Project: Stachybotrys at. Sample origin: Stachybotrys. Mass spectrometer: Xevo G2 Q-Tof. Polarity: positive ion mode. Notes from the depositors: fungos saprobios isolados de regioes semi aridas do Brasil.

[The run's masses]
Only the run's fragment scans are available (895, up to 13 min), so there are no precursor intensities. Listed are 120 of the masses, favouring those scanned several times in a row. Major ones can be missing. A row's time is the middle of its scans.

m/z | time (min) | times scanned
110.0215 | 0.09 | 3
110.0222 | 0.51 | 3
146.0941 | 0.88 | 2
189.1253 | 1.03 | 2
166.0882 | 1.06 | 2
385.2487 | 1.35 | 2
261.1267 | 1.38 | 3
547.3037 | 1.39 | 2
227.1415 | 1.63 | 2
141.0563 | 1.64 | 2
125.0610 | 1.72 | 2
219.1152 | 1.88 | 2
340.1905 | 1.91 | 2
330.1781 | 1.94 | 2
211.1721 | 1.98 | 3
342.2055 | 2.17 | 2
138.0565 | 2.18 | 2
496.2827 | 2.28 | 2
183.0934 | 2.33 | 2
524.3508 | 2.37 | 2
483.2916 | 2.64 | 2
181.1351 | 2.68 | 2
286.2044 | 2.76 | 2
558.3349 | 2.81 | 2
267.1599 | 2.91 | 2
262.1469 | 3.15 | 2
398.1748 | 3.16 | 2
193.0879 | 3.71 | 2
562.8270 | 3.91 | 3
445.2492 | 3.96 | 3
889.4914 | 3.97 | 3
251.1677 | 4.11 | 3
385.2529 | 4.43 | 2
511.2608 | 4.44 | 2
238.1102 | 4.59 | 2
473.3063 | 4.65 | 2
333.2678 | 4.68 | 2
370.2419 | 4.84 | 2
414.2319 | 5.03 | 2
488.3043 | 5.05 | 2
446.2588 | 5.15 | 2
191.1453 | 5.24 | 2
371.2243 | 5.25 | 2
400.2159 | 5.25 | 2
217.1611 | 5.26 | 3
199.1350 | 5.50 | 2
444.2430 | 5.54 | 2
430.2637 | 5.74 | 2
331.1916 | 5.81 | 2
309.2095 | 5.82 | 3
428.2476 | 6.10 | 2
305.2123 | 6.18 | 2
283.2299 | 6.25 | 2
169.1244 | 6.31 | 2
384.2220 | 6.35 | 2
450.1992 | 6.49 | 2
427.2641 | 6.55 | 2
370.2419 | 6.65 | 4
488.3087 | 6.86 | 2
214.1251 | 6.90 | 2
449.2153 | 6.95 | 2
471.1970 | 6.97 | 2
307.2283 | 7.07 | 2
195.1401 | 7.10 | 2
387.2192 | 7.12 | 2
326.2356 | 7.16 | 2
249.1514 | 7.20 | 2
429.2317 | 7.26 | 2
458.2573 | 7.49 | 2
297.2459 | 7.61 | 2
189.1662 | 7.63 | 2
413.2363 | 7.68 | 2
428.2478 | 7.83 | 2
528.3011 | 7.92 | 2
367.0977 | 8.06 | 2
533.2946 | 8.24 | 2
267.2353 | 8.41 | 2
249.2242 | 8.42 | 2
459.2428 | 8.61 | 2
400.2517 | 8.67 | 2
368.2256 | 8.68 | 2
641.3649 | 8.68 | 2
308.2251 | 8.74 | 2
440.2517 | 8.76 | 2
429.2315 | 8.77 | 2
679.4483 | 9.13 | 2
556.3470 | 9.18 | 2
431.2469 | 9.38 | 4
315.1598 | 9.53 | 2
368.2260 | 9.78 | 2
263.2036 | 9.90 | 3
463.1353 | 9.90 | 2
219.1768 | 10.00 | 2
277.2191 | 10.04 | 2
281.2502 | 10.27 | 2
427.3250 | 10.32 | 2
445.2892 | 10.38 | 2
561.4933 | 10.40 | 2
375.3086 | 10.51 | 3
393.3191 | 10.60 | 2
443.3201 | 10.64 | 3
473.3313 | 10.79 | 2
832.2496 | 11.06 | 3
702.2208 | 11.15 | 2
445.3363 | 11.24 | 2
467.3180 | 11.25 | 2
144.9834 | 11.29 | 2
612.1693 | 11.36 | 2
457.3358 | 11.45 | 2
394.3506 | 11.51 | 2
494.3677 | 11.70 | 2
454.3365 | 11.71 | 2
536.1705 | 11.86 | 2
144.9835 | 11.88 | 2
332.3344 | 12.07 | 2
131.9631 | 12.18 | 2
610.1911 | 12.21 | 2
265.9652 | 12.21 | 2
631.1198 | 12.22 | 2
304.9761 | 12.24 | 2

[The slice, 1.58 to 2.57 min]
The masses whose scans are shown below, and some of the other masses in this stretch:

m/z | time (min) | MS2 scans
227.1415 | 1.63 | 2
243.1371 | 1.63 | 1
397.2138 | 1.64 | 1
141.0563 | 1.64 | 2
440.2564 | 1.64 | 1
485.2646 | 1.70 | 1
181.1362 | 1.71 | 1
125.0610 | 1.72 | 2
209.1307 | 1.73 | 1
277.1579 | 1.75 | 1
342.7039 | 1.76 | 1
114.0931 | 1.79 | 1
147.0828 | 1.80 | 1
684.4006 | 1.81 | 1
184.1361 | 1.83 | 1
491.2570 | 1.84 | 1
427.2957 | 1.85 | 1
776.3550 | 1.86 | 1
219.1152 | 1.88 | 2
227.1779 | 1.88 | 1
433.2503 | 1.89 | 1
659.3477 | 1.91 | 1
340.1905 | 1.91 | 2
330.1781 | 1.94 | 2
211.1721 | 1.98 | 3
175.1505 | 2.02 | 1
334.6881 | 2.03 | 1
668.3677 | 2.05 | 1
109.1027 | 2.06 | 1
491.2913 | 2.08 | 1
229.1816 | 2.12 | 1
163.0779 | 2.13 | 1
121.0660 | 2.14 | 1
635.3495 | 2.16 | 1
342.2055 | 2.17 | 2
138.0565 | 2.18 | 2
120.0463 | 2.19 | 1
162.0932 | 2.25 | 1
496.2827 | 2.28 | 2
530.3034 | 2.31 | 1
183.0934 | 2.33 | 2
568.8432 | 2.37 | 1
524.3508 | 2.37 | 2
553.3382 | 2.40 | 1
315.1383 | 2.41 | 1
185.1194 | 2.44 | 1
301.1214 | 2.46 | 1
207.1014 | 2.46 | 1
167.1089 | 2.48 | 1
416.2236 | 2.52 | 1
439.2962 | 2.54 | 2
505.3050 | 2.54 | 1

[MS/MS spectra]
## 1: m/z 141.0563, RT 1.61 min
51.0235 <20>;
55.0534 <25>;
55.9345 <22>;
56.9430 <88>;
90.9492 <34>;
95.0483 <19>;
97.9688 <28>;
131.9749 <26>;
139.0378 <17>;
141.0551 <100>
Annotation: Tentative composition C7H9O3+. Much of the strong signal is not assigned to this ion.

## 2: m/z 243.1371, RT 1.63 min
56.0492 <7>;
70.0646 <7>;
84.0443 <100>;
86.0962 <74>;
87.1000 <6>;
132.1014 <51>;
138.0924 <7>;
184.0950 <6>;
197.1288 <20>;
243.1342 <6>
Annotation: Level 3: related to the [M+H]+ ion of Pyroglutamylvaline, CC(C)C(NC(=O)C1CCC(=O)N1)C(=O)O, with +CH2 (+14.0157 Da). So [M+H]+ of C11H18N2O4. The formula is firmer than the structure.
Fragment ions:
56.0492 C3H6N+
70.0646 C4H8N+
84.0443 C4H6NO+
86.0962 C5H12N+
132.1014 C6H14NO2+
197.1288 C10H17N2O2+
243.1342 C11H19N2O4+ precursor

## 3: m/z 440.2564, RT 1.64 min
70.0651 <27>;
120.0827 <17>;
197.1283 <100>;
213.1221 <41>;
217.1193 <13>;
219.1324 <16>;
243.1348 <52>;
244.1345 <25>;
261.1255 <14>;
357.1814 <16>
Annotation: Tentative composition C25H34N3O4+. This spectrum alone may not be enough to confirm it. Confidence 0.61.
Fragment ions:
70.0651 C4H8N+
197.1283 C10H17N2O2+
213.1221 C10H17N2O3+
217.1193 C9H17N2O4+
219.1324 C9H19N2O4+
243.1348 C11H19N2O4+
357.1814 C20H25N2O4+
Candidates for C25H33N3O4 [M+H]+, with the chance of each:
0.13 COC(=O)C(Cc1ccccc1)NC(=O)C(CC(C)C)NC(=O)C(N)Cc1ccccc1
0.03 COC(=O)C(Cc1ccccc1)NC(=O)C(Cc1ccccc1)NC(=O)C(N)CC(C)C (in silico)
0.84 other

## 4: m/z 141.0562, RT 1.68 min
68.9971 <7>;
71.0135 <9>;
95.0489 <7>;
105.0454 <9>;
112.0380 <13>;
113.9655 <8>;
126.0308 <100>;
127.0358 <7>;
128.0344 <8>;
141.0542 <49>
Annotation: C7H9O3+; most likely C7H8O3 as [M+H]+. No structure assigned. Confidence 0.92.
Fragment ions:
68.9971 C3HO2+
71.0135 C3H3O2+
95.0489 C6H7O+
126.0308 C6H6O3+•
141.0542 C7H9O3+ precursor
Candidates for C7H8O3 [M+H]+, with the chance of each:
0.34 Ethyl maltol, CCc1occc(=O)c1O
0.08 5-ethyl-4-hydroxypyran-2-one, CCc1coc(=O)cc1O
0.03 CCc1c(O)occc1=O (in silico)
0.55 other

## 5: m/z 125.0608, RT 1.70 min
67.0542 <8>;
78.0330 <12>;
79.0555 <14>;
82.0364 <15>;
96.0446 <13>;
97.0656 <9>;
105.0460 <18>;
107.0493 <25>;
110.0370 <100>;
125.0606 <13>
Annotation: C7H9O2+; most likely C7H8O2 as [M+H]+. No structure assigned. Confidence 0.91.
Fragment ions:
67.0542 C5H7+
97.0656 C6H9O+
107.0493 C7H7O+
110.0370 C6H6O2+•
Candidates for C7H8O2 [M+H]+, with the chance of each:
0.06 4-methylbenzene-1,3-diol, Cc1ccc(O)cc1O
0.04 Methylhydroquinone, Cc1cc(O)ccc1O
0.04 C=CC1(C)C=CC(=O)O1
0.86 other

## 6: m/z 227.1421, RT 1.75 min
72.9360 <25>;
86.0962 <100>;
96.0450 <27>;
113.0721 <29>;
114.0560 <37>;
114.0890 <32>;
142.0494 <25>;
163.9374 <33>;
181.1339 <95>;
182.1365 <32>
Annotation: Tentative composition C11H19N2O3+.

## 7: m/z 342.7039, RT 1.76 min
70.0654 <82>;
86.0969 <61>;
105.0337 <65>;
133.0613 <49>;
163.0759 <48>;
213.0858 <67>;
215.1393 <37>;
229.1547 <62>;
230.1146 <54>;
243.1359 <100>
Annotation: Low-mass fragments fit 86.0969 C5H12N+, 70.0654 C4H8N+.

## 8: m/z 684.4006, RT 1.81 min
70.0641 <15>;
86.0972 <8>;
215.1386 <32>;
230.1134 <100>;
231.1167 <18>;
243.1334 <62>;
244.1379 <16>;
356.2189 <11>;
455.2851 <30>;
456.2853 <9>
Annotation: C31H54N7O10+; most likely C31H53N7O10 as [M+H]+. No structure assigned. Confidence 0.91. Class: Carboxylic acids and derivatives.
Fragment ions:
70.0641 C4H8N+
86.0972 C5H12N+
215.1386 C10H19N2O3+
456.2853 C26H38N3O4+

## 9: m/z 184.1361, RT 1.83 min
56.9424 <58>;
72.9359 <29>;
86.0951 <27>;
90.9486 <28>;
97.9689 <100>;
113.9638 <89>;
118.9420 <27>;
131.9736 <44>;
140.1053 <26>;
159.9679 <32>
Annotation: Unassigned.

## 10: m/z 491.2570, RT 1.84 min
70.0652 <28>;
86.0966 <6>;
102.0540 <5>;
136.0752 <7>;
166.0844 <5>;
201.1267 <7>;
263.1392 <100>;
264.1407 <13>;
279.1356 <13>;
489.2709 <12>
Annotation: C24H35N4O7+; most likely C24H34N4O7 as [M+H]+. No structure assigned. Confidence 0.91. Class: Carboxylic acids and derivatives.
Fragment ions:
70.0652 C4H8N+
86.0966 C5H12N+
102.0540 C4H8NO2+
136.0752 C8H10NO+
201.1267 C14H17O+
263.1392 C14H19N2O3+
Candidates for C24H34N4O7 [M+H]+, with the chance of each:
0.09 CC(C)C(N)C(=O)NC(CCC(=O)O)C(=O)N1CCCC1C(=O)NC(Cc1ccccc1)C(=O)O (in silico)
0.04 CC(C)C(NC(=O)C(N)CCC(=O)O)C(=O)N1CCCC1C(=O)NC(Cc1ccccc1)C(=O)O (in silico)
0.87 other

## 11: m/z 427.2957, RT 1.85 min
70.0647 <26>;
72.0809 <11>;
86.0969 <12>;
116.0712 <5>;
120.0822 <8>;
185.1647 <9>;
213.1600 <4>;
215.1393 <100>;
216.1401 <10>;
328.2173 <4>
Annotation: C21H39N4O5+; most likely C21H38N4O5 as [M+H]+. No structure assigned. Confidence 0.94. Class: Polypeptides.
Fragment ions:
70.0647 C4H8N+
72.0809 C4H10N+
86.0969 C5H12N+
116.0712 C5H10NO2+
185.1647 C10H21N2O+
213.1600 C11H21N2O2+
215.1393 C10H19N2O3+
Candidates for C21H38N4O5 [M+H]+, with the chance of each:
0.15 CC(C)CC(NC(=O)C(N)C(C)C)C(=O)N1CCCC1C(=O)NC(C(=O)O)C(C)C
0.07 CCC(C)C(NC(=O)C(N)C(C)C)C(=O)N1CCCC1C(=O)NC(C(=O)O)C(C)C (in silico)
0.78 other

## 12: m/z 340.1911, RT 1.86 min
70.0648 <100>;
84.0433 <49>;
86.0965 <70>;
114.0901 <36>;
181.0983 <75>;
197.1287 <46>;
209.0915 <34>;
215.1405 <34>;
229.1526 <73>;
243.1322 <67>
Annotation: C16H26N3O5+; most likely C16H25N3O5 as [M+H]+. No structure assigned. This scan alone may not settle the call. Confidence 0.71.
Fragment ions:
70.0648 C4H8N+
84.0433 C4H6NO+
86.0965 C5H12N+
114.0901 C6H12NO+
197.1287 C10H17N2O2+
209.0915 C10H13N2O3+
215.1405 C13H17N3+•
229.1526 C11H21N2O3+
243.1322 C11H19N2O4+
Candidates for C16H25N3O5 [M+H]+, with the chance of each:
0.13 CCC(C)C(NC(=O)C1CCC(=O)N1)C(=O)N1CCCC1C(=O)O
0.09 CC(C)CC(NC(=O)C1CCC(=O)N1)C(=O)N1CCCC1C(=O)O
0.78 other

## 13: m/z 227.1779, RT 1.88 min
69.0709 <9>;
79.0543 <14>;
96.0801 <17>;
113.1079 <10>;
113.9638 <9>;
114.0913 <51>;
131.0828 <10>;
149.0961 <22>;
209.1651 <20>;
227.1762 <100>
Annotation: Tentative composition C12H23N2O2+. Confidence 0.83.
Fragment ions:
79.0543 C6H7+
96.0801 C6H10N+
113.1079 C6H13N2+
114.0913 C6H12NO+
149.0961 C10H13O+
209.1651 C12H21N2O+
227.1762 C12H23N2O2+ precursor

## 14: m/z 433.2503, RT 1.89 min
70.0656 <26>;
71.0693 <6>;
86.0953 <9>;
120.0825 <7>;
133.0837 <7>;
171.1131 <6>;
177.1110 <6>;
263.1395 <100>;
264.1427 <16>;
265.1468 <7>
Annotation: Tentative composition C22H33N4O5+. Confidence 0.58.
Fragment ions:
70.0656 C4H8N+
86.0953 C5H12N+
171.1131 C8H15N2O2+
263.1395 C14H19N2O3+
Candidates for C22H32N4O5 [M+H]+, with the chance of each:
0.20 CC(N)C(=O)NC(C(=O)N1CCCC1C(=O)NC(Cc1ccccc1)C(=O)O)C(C)C
0.80 other

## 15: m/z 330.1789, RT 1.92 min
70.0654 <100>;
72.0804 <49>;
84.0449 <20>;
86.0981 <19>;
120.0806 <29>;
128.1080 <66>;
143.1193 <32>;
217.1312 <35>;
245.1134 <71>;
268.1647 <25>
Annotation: Low-mass fragments fit 120.0806 C8H10N+, 84.0449 C4H6NO+, 72.0804 C4H10N+, 70.0654 C4H8N+.

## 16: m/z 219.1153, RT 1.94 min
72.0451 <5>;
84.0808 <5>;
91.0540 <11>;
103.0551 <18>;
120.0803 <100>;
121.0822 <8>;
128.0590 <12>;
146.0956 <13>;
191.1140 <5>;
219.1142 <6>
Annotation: C12H15N2O2+; most likely C12H14N2O2 as [M+H]+. No structure assigned. Confidence 0.95.
Fragment ions:
72.0451 C3H6NO+
84.0808 C5H10N+
91.0540 C7H7+
103.0551 C8H7+
120.0803 C8H10N+
146.0956 C10H12N+
219.1142 C12H15N2O2+ precursor
Candidates for C12H14N2O2 [M+H]+, with the chance of each:
0.45 Cyclo(L-Phe-Ala), CC1NC(=O)C(Cc2ccccc2)NC1=O
0.55 other

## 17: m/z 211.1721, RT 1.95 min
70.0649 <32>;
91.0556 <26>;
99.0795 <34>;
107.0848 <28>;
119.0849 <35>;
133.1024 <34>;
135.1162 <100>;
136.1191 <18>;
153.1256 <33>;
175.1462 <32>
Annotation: Unknown.

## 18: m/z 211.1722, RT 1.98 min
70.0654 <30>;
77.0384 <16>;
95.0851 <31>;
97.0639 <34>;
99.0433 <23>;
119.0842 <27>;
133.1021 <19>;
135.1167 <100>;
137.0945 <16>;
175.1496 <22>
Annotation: Mass differences fit 2 H2O to 175.1496.

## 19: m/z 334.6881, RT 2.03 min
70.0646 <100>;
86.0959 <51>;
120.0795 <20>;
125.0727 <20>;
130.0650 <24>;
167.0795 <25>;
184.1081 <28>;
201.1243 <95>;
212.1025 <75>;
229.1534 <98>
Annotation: Low-mass fragments fit 130.0650 C9H8N+, 86.0959 C5H12N+, 70.0646 C4H8N+.

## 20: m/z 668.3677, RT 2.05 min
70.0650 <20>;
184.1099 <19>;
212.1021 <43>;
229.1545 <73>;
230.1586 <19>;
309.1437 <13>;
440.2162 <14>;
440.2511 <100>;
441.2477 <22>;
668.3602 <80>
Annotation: C30H50N7O10+; most likely C30H49N7O10 as [M+H]+. No structure assigned. Confidence 0.95.
Fragment ions:
70.0650 C4H8N+
212.1021 C9H14N3O3+
229.1545 C11H21N2O3+
668.3602 C30H50N7O10+ precursor

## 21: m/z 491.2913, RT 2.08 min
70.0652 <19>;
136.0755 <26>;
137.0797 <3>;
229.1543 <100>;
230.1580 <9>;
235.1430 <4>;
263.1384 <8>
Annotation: The ion is C25H39N4O6+. Confidence 1.00. Class: Carboxylic acids and derivatives.
Fragment ions:
70.0652 C4H8N+
136.0755 C8H10NO+
229.1543 C11H21N2O3+
263.1384 C14H19N2O3+

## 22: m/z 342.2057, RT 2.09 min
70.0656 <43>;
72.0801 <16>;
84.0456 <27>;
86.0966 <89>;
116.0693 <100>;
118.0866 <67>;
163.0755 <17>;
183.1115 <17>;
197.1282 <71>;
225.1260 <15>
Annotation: C16H28N3O5+; most likely C16H27N3O5 as [M+H]+. No structure assigned. Confidence 0.94.
Fragment ions:
70.0656 C4H8N+
72.0801 C4H10N+
86.0966 C5H12N+
116.0693 C5H10NO2+
118.0866 C5H12NO2+
163.0755 C10H11O2+
183.1115 C9H15N2O2+
197.1282 C10H17N2O2+
225.1260 C14H15N3+•

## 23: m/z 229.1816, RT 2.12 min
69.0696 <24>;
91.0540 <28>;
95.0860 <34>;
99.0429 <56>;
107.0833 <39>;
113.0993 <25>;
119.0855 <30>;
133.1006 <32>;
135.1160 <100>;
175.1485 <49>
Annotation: C13H25O3+; most likely C13H24O3 as [M+H]+. No structure assigned. Confidence 0.92.
Fragment ions:
69.0696 C5H9+
91.0540 C7H7+
95.0860 C7H11+
99.0429 C5H7O2+
119.0855 C9H11+
133.1006 C10H13+
135.1160 C10H15+
175.1485 C13H19+

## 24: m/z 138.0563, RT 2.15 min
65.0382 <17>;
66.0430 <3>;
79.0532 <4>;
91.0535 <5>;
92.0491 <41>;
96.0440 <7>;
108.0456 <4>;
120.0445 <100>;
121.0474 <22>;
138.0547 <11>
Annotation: The ion is C7H8NO2+. Confidence 1.00.
Fragment ions:
65.0382 C5H5+
92.0491 C6H6N+
96.0440 C5H6NO+
120.0445 C7H6NO+
138.0547 C7H8NO2+ precursor

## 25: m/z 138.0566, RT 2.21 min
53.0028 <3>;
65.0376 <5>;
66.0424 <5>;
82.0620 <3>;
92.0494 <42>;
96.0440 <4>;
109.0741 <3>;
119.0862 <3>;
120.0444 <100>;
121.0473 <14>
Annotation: The ion is C7H8NO2+. Confidence 1.00. Class: Benzene and substituted derivatives.
Fragment ions:
65.0376 C5H5+
92.0494 C6H6N+
120.0444 C7H6NO+

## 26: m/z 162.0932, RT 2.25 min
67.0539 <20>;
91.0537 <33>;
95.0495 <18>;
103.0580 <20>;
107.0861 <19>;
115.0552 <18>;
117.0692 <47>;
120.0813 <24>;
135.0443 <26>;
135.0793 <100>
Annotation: C10H12NO+; most likely C10H11NO as [M+H]+. No structure assigned. Confidence 0.83.
Fragment ions:
67.0539 C5H7+
91.0537 C7H7+
95.0495 C6H7O+
107.0861 C8H11+
117.0692 C9H9+
120.0813 C8H10N+
135.0793 C9H11O+

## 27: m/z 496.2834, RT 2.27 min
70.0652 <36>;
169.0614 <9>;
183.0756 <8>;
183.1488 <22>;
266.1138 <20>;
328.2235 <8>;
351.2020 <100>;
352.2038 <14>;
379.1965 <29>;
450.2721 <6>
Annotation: C23H38N5O7+; most likely C23H37N5O7 as [M+H]+. No structure assigned. Confidence 0.92.
Fragment ions:
70.0652 C4H8N+
169.0614 C7H9N2O3+
183.0756 C8H11N2O3+
183.1488 C10H19N2O+
266.1138 C12H16N3O4+
328.2235 C16H30N3O4+
351.2020 C17H27N4O4+
379.1965 C18H27N4O5+
450.2721 C22H36N5O5+
Candidates for C23H37N5O7 [M+H]+, with the chance of each:
0.07 CCC(C)C(NC(=O)C1CCCN1C(=O)CNC(=O)C1CCC(=O)N1)C(=O)NC(C(=O)O)C(C)C (in silico)
0.04 CC(C)CC(NC(=O)C1CCCN1C(=O)CNC(=O)C1CCC(=O)N1)C(=O)NC(C(=O)O)C(C)C (in silico)
0.89 other

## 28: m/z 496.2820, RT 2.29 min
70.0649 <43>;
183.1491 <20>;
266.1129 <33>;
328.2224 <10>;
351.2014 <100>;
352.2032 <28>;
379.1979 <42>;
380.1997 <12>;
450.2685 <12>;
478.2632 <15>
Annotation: C23H38N5O7+; most likely C23H37N5O7 as [M+H]+. No structure assigned. Confidence 0.93.
Fragment ions:
70.0649 C4H8N+
183.1491 C10H19N2O+
266.1129 C12H16N3O4+
328.2224 C16H30N3O4+
351.2014 C17H27N4O4+
379.1979 C18H27N4O5+
450.2685 C22H36N5O5+
478.2632 C23H36N5O6+
Candidates for C23H37N5O7 [M+H]+, with the chance of each:
0.15 CCC(C)C(NC(=O)C1CCCN1C(=O)CNC(=O)C1CCC(=O)N1)C(=O)NC(C(=O)O)C(C)C (in silico)
0.04 CC(C)CC(NC(=O)C1CCCN1C(=O)CNC(=O)C1CCC(=O)N1)C(=O)NC(C(=O)O)C(C)C (in silico)
0.81 other

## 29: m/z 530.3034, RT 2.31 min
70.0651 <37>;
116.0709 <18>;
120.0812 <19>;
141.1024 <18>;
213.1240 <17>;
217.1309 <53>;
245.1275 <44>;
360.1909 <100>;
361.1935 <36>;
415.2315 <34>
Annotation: Tentative composition C27H40N5O6+. Confidence 0.58.
Fragment ions:
70.0651 C4H8N+
116.0709 C5H10NO2+
120.0812 C8H10N+
141.1024 C7H13N2O+
213.1240 C10H17N2O3+
245.1275 C14H17N2O2+
360.1909 C19H26N3O4+
415.2315 C22H31N4O4+
Candidates for C27H39N5O6 [M+H]+, with the chance of each:
0.06 CC(NC(=O)C(N)C(C)C)C(=O)N1CCCC1C(=O)NC(Cc1ccccc1)C(=O)N1CCCC1C(=O)O
0.05 CNCCCCC(NC=O)C(=O)N1CCCC1C(=O)NC(Cc1ccccc1)C(=O)N1CCCC1C(=O)O (in silico)
0.03 CC(C)CC(N)C(=O)NCC(=O)N1CCCC1C(=O)NC(Cc1ccccc1)C(=O)N1CCCC1C(=O)O (in silico)
0.86 other

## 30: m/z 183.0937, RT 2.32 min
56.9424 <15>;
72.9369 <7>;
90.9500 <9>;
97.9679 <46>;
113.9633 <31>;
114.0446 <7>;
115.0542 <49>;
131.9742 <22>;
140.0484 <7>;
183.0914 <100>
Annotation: Tentatively Harman, Cc1nccc2c1[nH]c1ccccc12 or a related isomer (C12H10N2, [M+H]+).

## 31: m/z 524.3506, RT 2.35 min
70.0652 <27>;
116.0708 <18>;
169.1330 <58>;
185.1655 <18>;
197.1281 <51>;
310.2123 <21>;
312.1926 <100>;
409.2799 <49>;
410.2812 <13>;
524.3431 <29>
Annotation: C26H46N5O6+; most likely C26H45N5O6 as [M+H]+. No structure assigned. Confidence 0.94.
Fragment ions:
70.0652 C4H8N+
116.0708 C5H10NO2+
169.1330 C9H17N2O+
185.1655 C10H21N2O+
197.1281 C10H17N2O2+
310.2123 C16H28N3O3+
409.2799 C21H37N4O4+
524.3431 C26H46N5O6+ precursor
Candidates for C26H45N5O6 [M+H]+, with the chance of each:
0.45 CC(C)CC(NC(=O)C(N)C(C)C)C(=O)N1CCCC1C(=O)NC(C(=O)N1CCCC1C(=O)O)C(C)C
0.05 CCC(C)C(NC(=O)C(N)C(C)C)C(=O)N1CCCC1C(=O)NC(C(=O)N1CCCC1C(=O)O)C(C)C (in silico)
0.50 other

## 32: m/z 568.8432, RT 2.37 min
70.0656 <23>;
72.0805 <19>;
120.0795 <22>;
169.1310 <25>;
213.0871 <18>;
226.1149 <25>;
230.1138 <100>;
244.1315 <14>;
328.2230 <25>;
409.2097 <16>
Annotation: Low-mass fragments fit 72.0805 C4H10N+, 70.0656 C4H8N+.

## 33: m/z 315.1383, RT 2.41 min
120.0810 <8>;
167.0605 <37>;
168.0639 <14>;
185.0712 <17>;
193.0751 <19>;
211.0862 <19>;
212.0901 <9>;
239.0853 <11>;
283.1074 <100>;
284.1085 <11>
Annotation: C17H19N2O4+; most likely C17H18N2O4 as [M+H]+. No structure assigned. This scan alone may not settle the call. Confidence 0.74.
Fragment ions:
120.0810 C8H10N+
167.0605 C11H7N2+
185.0712 C11H9N2O+
193.0751 C13H9N2+
211.0862 C13H11N2O+
283.1074 C16H15N2O3+

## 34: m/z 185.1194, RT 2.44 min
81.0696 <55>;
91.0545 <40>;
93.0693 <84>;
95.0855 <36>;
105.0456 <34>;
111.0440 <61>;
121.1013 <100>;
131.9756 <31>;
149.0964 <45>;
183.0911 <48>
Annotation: The ion is C10H17O3+. Confidence 0.99.
Fragment ions:
81.0696 C6H9+
91.0545 C7H7+
93.0693 C7H9+
95.0855 C7H11+
111.0440 C6H7O2+
121.1013 C9H13+
149.0964 C10H13O+

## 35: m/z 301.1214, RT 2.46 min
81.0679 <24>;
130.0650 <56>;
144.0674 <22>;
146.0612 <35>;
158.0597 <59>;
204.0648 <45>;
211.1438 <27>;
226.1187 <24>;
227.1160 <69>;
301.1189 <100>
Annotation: C16H17N2O4+; most likely C16H16N2O4 as [M+H]+. No structure assigned.

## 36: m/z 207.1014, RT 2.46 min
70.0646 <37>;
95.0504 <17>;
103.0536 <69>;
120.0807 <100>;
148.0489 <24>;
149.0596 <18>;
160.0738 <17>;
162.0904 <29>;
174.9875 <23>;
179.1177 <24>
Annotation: Low-mass fragments fit 103.0536 C8H7+, 70.0646 C4H8N+.

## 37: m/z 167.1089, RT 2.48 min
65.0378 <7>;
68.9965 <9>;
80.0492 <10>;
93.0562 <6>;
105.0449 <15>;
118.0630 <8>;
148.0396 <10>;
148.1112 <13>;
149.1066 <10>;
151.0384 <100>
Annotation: Unknown.

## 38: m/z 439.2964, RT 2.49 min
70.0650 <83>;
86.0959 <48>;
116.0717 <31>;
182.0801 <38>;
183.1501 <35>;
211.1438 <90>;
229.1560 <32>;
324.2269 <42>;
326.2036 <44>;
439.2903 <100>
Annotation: Tentative composition C22H39N4O5+. Confidence 0.58.
Fragment ions:
70.0650 C4H8N+
86.0959 C5H12N+
182.0801 C9H12NO3+
211.1438 C11H19N2O2+
229.1560 C14H19N3+•
324.2269 C17H30N3O3+
439.2903 C22H39N4O5+ precursor

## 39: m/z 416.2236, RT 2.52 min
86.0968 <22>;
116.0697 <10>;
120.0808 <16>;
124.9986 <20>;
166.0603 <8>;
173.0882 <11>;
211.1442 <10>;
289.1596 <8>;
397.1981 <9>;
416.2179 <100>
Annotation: Low-mass fragments fit 120.0808 C8H10N+, 116.0697 C5H10NO2+, 86.0968 C5H12N+.

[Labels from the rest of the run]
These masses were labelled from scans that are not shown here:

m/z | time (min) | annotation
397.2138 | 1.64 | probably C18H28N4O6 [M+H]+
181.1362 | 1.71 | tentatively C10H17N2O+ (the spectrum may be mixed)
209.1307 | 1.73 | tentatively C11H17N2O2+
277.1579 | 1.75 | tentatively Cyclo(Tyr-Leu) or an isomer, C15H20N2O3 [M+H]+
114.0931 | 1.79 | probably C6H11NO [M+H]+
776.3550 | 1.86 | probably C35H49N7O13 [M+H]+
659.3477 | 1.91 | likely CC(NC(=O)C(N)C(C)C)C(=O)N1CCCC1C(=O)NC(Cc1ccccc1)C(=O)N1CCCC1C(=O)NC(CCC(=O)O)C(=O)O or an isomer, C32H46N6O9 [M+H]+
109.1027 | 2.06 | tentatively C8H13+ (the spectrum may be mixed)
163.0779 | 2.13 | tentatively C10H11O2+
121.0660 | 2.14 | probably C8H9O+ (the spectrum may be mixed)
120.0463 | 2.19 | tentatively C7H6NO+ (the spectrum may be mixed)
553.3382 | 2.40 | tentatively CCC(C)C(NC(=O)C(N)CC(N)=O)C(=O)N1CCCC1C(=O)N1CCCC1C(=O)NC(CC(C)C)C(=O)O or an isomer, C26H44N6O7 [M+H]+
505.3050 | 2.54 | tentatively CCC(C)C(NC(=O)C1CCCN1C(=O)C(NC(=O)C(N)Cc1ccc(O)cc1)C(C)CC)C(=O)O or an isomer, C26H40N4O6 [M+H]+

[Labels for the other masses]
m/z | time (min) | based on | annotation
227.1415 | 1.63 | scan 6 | tentatively C11H19N2O3+
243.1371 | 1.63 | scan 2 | probably C11H18N2O4 [M+H]+
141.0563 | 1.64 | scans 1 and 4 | probably C7H8O3 [M+H]+
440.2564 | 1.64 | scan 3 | tentatively C25H34N3O4+
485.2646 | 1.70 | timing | probably [2M+H]+ of the molecule that gives 243.1371 (C11H18N2O4)
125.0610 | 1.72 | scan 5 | probably C7H8O2 [M+H]+
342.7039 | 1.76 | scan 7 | unassigned
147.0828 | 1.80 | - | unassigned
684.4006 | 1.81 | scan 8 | probably C31H53N7O10 [M+H]+
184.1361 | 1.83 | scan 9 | unassigned
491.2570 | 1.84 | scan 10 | probably C24H34N4O7 [M+H]+
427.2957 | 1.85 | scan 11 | probably C21H38N4O5 [M+H]+
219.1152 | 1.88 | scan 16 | probably C12H14N2O2 [M+H]+
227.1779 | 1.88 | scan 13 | tentatively C12H23N2O2+
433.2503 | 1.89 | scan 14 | tentatively C22H33N4O5+
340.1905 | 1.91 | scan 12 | probably C16H25N3O5 [M+H]+
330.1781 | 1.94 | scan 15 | unassigned
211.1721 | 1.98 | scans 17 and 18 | unassigned
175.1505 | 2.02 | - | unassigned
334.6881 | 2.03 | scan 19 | unassigned
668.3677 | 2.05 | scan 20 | probably C30H49N7O10 [M+H]+
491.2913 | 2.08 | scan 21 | C25H39N4O6+
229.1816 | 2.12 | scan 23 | probably C13H24O3 [M+H]+
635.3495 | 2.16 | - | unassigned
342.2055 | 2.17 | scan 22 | probably C16H27N3O5 [M+H]+
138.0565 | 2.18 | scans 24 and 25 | C7H8NO2+
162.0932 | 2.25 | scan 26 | probably C10H11NO [M+H]+
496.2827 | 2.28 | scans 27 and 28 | probably C23H37N5O7 [M+H]+
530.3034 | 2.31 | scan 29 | tentatively C27H40N5O6+
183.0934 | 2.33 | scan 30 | tentatively Harman or an isomer, C12H10N2 [M+H]+
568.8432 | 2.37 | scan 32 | unassigned
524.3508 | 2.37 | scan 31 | probably C26H45N5O6 [M+H]+
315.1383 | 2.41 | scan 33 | probably C17H18N2O4 [M+H]+
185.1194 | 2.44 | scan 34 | C10H17O3+
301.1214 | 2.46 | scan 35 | probably C16H16N2O4 [M+H]+
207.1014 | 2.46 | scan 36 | unassigned
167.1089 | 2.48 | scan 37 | unassigned
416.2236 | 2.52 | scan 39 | unassigned
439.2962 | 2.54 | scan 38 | tentatively C22H39N4O5+

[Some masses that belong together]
- At 1.63 min, 2 masses probably come from one molecule, C11H18N2O4: 243.1371 [M+H]+ and 485.2646 [2M+H]+.